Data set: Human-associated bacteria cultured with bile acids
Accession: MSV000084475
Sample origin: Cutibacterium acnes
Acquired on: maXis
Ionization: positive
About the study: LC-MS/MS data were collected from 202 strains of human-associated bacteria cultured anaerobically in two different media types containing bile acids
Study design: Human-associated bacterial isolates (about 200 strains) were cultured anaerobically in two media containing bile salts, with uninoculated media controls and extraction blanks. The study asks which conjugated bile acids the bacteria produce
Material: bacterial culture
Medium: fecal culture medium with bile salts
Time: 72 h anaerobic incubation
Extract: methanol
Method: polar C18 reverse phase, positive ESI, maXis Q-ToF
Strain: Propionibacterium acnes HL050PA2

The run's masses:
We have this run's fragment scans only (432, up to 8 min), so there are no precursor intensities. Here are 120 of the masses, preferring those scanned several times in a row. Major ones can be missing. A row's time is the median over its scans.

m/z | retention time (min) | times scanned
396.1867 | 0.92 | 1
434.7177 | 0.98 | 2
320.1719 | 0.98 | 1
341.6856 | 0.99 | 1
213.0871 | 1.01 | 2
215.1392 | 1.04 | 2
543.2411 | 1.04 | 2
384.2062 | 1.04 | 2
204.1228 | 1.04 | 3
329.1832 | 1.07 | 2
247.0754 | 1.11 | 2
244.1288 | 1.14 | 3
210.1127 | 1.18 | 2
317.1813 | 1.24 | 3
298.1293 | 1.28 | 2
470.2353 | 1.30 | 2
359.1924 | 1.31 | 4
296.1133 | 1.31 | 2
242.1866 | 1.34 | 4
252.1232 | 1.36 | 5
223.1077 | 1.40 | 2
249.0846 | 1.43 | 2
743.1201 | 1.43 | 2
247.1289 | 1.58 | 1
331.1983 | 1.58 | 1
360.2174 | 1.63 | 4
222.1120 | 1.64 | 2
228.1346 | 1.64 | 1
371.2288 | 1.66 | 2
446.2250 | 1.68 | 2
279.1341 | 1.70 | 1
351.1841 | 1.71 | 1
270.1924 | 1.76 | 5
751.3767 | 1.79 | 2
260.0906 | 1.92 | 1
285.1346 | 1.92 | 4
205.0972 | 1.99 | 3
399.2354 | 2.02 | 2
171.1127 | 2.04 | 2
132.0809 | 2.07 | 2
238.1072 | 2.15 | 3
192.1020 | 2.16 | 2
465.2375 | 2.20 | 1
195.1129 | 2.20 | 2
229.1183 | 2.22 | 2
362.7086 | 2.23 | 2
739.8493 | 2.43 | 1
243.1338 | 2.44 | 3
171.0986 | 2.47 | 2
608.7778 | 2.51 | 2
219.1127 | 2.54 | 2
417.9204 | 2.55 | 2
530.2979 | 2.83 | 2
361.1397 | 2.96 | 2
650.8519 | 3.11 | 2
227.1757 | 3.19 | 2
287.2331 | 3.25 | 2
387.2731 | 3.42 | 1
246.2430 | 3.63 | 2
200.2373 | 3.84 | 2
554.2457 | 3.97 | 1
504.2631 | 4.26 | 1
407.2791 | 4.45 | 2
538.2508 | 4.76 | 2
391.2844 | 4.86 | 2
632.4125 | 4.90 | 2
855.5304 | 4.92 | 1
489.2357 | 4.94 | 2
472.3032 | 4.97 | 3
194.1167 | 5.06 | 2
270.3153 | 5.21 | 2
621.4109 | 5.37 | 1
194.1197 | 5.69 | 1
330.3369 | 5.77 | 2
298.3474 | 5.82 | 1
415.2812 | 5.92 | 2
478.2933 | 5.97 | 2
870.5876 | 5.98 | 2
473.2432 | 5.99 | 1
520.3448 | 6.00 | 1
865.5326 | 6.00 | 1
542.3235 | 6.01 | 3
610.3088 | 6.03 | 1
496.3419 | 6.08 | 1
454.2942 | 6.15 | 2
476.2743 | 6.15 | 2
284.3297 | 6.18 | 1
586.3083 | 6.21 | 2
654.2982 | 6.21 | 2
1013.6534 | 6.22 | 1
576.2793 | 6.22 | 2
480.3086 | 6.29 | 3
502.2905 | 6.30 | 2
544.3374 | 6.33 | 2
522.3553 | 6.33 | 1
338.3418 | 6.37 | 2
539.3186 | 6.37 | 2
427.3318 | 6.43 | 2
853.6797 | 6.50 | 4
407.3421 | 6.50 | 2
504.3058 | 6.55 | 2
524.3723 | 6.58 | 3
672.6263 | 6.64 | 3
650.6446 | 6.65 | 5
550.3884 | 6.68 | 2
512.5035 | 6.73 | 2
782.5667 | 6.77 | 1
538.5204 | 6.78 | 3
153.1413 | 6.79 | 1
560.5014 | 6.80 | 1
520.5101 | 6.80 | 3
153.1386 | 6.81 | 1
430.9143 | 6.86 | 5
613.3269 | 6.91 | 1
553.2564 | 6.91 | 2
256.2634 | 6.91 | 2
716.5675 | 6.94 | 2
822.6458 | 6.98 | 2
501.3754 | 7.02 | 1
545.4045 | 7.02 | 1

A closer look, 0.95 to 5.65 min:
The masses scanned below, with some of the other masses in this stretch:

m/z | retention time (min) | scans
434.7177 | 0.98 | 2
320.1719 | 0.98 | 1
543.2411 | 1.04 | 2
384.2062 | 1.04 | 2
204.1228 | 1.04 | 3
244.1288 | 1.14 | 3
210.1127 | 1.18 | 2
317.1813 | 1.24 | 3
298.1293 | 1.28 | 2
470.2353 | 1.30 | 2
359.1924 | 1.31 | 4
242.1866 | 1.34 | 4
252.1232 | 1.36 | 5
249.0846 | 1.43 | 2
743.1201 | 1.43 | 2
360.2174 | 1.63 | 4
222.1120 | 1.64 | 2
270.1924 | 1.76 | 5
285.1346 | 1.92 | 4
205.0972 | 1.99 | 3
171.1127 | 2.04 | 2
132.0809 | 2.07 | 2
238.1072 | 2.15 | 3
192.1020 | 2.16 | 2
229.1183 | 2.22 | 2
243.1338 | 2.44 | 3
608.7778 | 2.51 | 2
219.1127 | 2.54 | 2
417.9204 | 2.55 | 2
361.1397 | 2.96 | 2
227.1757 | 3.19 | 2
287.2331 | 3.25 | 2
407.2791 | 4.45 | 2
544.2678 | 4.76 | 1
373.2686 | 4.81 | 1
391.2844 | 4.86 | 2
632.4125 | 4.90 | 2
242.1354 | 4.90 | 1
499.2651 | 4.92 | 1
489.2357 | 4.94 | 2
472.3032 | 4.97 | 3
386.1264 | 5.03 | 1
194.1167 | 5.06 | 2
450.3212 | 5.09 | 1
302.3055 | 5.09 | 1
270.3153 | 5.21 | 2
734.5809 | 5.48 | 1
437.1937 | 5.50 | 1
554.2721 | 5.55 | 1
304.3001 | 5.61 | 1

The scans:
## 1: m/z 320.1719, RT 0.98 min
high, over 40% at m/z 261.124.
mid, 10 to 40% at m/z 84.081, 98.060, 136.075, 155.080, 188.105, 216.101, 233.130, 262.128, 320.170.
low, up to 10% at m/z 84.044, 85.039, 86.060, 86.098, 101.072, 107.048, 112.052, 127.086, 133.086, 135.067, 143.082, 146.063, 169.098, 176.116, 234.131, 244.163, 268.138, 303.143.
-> Ion C15H22N5O3+, likely [M+H]+ of C15H21N5O3; structure open. Estimated probability 0.92.
Possible structures for C15H21N5O3 [M+H]+ (probability):
- N=C(N)NCCCC1NC(=O)C(Cc2ccc(O)cc2)NC1=O, p=0.45
- not listed, p=0.55
Fragment ions:
- 84.081 = C5H10N+
- 85.039 = C3H5N2O+
- 98.060 = C5H8NO+
- 127.086 = C6H11N2O+ (loss of C9H11N3O2)
- 136.075 = C6H8N4+•
- 143.082 = C6H11N2O2+ (loss of C9H11N3O)
- 188.105 = C10H12N4+•
- 216.101 = C13H14NO2+ (loss of C2H8N4O)
- 261.124 = C14H17N2O3+ (loss of CH5N3)
- 320.170 = C15H22N5O3+ (precursor)

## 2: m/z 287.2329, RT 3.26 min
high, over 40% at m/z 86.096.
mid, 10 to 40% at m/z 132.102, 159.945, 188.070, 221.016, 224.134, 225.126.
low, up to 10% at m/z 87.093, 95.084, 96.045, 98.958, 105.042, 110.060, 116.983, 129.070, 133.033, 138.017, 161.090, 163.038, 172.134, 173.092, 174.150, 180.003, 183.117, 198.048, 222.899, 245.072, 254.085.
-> Ion formula C15H31N2O3+; adduct and structure open. Estimated probability 0.93. Likely class: Carboxylic acids and derivatives.
Possible structures for C15H30N2O3 [M+H]+ (probability):
- CCC(C)C(NC(=O)NC(C)CCCC(C)C)C(=O)O, p=0.23
- 4-methyl-2-(octan-2-ylcarbamoylamino)pentanoic acid, CCCCCCC(C)NC(=O)NC(CC(C)C)C(=O)O, p=0.14
- 4-methyl-2-(octylcarbamoylamino)pentanoic acid, CCCCCCCCNC(=O)NC(CC(C)C)C(=O)O, p=0.09
- 2-(2-ethylhexylcarbamoylamino)-4-methylpentanoic acid, CCCCC(CC)CNC(=O)NC(CC(C)C)C(=O)O, p=0.04
- not listed, p=0.50
Fragment ions:
- 86.096 = C5H12N+
- 110.060 = C6H8NO+
- 129.070 = C10H9+
- 132.102 = C6H14NO2+ (loss of C9H17NO)
- 173.092 = C7H13N2O3+ (loss of C8H18)

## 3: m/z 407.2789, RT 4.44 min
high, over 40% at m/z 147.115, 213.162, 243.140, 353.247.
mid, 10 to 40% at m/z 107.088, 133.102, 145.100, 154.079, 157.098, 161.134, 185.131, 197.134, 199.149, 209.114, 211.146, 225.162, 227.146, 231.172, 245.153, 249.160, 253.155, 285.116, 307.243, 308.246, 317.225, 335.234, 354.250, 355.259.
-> Ion formula C24H39O5+; adduct and structure open. This scan alone may not settle the call.

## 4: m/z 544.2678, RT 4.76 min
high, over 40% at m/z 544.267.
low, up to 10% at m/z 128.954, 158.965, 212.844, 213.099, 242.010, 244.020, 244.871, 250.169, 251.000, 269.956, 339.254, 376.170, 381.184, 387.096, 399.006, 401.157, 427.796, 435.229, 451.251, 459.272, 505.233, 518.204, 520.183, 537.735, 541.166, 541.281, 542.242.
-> Ion formula probably C31H39NNaO6+. This scan alone may not settle the call.

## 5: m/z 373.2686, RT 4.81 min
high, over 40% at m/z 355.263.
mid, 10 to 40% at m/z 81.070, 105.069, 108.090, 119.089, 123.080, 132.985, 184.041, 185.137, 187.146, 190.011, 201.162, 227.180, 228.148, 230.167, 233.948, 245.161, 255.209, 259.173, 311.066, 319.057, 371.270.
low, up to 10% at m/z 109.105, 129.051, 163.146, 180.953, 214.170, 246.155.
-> Low-mass fragments fit 123.080 C8H11O+, 105.069 C8H9+.

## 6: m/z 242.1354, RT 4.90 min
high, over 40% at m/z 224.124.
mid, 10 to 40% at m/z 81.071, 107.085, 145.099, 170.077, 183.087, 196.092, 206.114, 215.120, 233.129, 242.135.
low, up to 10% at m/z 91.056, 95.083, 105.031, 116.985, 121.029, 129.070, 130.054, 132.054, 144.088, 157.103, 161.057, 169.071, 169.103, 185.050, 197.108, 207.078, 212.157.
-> Mass differences fit H2O to 224.124, 2 H2O to 206.114.

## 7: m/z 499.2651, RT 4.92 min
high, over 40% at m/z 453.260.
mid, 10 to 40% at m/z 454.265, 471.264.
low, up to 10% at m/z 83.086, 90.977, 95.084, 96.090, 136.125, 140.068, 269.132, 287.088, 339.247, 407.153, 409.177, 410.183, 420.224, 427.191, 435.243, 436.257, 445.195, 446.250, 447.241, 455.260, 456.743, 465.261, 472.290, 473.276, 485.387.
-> Ion formula probably C27H40NaO7+. This scan alone may not settle the call. Estimated probability 0.78.
Fragment ions:
- 269.132 = C21H17+
- 453.260 = C26H38NaO5+ (loss of CH2O2)

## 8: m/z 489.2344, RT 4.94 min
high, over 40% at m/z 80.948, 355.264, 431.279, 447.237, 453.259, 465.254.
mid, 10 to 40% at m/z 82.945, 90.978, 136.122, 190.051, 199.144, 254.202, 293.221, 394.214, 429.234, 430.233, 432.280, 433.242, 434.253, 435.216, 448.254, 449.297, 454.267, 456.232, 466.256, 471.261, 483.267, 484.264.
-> Mass differences fit HCl to 453.259.

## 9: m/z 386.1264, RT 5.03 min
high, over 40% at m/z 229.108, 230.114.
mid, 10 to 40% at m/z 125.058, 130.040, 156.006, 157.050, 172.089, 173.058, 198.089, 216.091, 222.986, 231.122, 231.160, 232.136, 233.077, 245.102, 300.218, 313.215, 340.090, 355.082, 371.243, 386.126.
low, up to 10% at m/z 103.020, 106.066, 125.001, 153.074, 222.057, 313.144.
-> Ion formula C18H20N5O3S+; adduct and structure open. This scan alone may not settle the call.

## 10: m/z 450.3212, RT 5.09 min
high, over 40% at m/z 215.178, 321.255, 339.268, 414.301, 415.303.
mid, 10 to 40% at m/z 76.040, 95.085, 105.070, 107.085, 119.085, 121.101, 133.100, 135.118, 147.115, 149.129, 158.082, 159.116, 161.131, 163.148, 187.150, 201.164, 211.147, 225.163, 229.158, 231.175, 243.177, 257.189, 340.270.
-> [M+H]+ of C26H43NO5, probably Glycoursodeoxycholic acid, CC(CCC(=O)NCC(=O)O)C1CCC2C3C(O)CC4CC(O)CCC4(C)C3CCC12C. Estimated probability 0.80. Likely class: Steroids and steroid derivatives.
Possible structures for C26H43NO5 [M+H]+ (probability):
- Glycoursodeoxycholic acid, CC(CCC(=O)NCC(=O)O)C1CCC2C3C(O)CC4CC(O)CCC4(C)C3CCC12C, p=0.80
- glycodeoxycholic acid, CC(CCC(=O)NCC(=O)O)C1CCC2C3CCC4CC(O)CCC4(C)C3CC(O)C12C, p=0.03
- not listed, p=0.17
Fragment ions:
- 76.040 = C2H6NO2+
- 95.085 = C7H11+
- 105.070 = C8H9+
- 107.085 = C8H11+
- 119.085 = C9H11+
- 121.101 = C9H13+
- 133.100 = C10H13+
- 158.082 = C7H12NO3+
- 159.116 = C12H15+
- 163.148 = C12H19+
- 201.164 = C15H21+
- 211.147 = C16H19+
- 225.163 = C17H21+
- 229.158 = C16H21O+
- 231.175 = C16H23O+
- 257.189 = C18H25O+ (loss of C8H19NO4)
- 339.268 = C24H35O+
- 414.301 = C26H40NO3+ (loss of 2 H2O)

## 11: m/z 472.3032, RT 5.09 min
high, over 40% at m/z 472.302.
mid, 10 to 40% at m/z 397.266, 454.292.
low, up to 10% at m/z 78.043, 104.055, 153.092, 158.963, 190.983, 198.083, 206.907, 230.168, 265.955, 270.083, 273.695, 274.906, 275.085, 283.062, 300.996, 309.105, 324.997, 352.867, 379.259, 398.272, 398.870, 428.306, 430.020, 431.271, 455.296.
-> [M+Na]+ of C26H43NO5; probably glycodeoxycholic acid, CC(CCC(=O)NCC(=O)O)C1CCC2C3CCC4CC(O)CCC4(C)C3CC(O)C12C or a near isomer.

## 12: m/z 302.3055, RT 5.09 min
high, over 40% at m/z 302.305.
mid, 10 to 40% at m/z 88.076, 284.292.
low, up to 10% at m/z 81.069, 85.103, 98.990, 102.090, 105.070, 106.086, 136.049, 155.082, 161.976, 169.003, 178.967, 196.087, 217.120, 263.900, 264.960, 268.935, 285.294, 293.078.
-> Ion formula C18H40NO2+; adduct and structure open.

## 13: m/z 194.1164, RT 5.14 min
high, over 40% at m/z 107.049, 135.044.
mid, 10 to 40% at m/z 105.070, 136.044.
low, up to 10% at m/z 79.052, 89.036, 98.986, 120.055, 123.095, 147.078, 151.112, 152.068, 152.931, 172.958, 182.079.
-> Mass differences fit C3H9N to 135.044. Low-mass fragments fit 151.112 C10H15O+, 107.049 C7H7O+, 105.070 C8H9+.

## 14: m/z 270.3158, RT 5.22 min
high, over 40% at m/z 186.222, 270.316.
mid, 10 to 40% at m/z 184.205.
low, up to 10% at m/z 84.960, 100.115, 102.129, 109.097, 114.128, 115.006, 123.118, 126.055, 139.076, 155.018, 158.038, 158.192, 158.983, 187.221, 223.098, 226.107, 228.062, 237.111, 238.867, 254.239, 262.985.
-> Ion formula C18H40N+; adduct and structure open. Estimated probability 0.91. Likely class: Organonitrogen compounds. This scan alone may not settle the call.
Fragment ions:
- 114.128 = C7H16N+ (loss of C11H24)
- 186.222 = C12H28N+ (loss of C6H12)
- 270.316 = C18H40N+ (precursor)

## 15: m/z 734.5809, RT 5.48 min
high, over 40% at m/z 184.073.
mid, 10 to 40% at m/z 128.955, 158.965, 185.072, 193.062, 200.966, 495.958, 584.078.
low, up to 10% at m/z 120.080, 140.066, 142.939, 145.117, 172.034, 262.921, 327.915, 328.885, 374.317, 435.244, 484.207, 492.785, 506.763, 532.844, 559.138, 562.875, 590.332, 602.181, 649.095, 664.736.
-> Tentatively the lipid SM 34:2;O3 (C39H77N2O7P, [M+NH4]+). Estimated probability 0.56.
Fragment ions:
- 120.080 = C8H10N+
- 184.073 = C5H15NO4P+
- 193.062 = C7H14O4P+

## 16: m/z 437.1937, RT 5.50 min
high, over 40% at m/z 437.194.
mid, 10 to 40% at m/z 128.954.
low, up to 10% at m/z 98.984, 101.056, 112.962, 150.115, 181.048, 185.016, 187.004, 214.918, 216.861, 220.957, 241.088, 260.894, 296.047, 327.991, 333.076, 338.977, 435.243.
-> Ion formula probably C24H30NaO6+. This scan alone may not settle the call.

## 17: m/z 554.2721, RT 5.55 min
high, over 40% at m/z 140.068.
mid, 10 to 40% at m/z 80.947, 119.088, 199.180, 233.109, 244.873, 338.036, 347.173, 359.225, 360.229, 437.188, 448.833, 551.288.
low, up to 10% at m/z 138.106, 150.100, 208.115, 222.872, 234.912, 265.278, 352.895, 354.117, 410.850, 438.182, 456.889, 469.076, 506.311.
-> Ion formula probably C29H41NNaO8+.

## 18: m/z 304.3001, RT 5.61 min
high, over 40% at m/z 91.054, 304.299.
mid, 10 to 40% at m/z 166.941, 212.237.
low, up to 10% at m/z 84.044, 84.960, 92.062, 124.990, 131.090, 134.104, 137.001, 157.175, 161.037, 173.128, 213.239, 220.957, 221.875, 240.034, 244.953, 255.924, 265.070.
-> Ion formula C21H38N+; adduct and structure open. Estimated probability 0.96. Likely class: Benzene and substituted derivatives. This scan alone may not settle the call.
Fragment ions:
- 91.054 = C7H7+
- 212.237 = C14H30N+ (loss of C7H8)
- 304.299 = C21H38N+ (precursor)

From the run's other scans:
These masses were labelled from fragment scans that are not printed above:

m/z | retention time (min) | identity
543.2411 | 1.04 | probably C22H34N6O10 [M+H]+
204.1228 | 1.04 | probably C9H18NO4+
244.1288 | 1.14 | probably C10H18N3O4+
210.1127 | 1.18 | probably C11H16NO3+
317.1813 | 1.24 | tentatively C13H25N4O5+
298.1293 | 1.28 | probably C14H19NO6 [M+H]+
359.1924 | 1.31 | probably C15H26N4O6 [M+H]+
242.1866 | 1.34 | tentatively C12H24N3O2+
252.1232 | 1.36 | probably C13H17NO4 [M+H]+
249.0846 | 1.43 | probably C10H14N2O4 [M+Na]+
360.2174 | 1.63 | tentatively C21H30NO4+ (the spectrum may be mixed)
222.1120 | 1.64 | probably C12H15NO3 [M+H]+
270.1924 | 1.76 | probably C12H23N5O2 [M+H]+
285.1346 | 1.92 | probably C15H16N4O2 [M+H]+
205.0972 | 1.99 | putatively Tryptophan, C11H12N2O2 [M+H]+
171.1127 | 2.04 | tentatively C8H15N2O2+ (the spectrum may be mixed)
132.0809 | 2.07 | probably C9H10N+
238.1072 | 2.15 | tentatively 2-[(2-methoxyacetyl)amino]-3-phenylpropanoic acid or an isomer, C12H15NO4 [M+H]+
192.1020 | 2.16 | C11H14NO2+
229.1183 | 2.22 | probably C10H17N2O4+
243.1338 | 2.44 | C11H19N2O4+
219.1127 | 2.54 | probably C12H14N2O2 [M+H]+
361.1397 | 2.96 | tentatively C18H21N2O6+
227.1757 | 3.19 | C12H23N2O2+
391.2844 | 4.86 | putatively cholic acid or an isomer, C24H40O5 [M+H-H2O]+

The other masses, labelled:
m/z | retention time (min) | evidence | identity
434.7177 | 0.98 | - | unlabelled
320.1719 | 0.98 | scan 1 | probably C15H21N5O3 [M+H]+
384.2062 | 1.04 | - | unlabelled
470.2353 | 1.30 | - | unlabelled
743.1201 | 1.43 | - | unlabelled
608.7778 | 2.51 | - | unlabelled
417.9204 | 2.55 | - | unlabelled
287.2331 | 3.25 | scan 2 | C15H31N2O3+
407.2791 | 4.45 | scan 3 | probably C24H39O5+
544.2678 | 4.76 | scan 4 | tentatively C31H39NNaO6+
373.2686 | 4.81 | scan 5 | unlabelled
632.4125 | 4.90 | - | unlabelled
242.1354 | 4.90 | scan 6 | unlabelled
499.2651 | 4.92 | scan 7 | tentatively C27H40NaO7+
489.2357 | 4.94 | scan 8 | unlabelled
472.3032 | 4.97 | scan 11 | likely glycodeoxycholic acid or an isomer, C26H43NO5 [M+Na]+
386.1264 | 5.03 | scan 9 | probably C18H20N5O3S+
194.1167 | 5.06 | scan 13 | unlabelled
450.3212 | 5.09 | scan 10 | likely Glycoursodeoxycholic acid, C26H43NO5 [M+H]+
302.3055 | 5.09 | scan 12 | probably C18H40NO2+
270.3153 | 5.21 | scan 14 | probably C18H40N+
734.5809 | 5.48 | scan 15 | tentatively SM 34:2;O3, C39H77N2O7P [M+NH4]+
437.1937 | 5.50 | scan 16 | tentatively C24H30NaO6+
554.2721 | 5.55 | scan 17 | tentatively C29H41NNaO8+
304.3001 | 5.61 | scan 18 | probably C21H38N+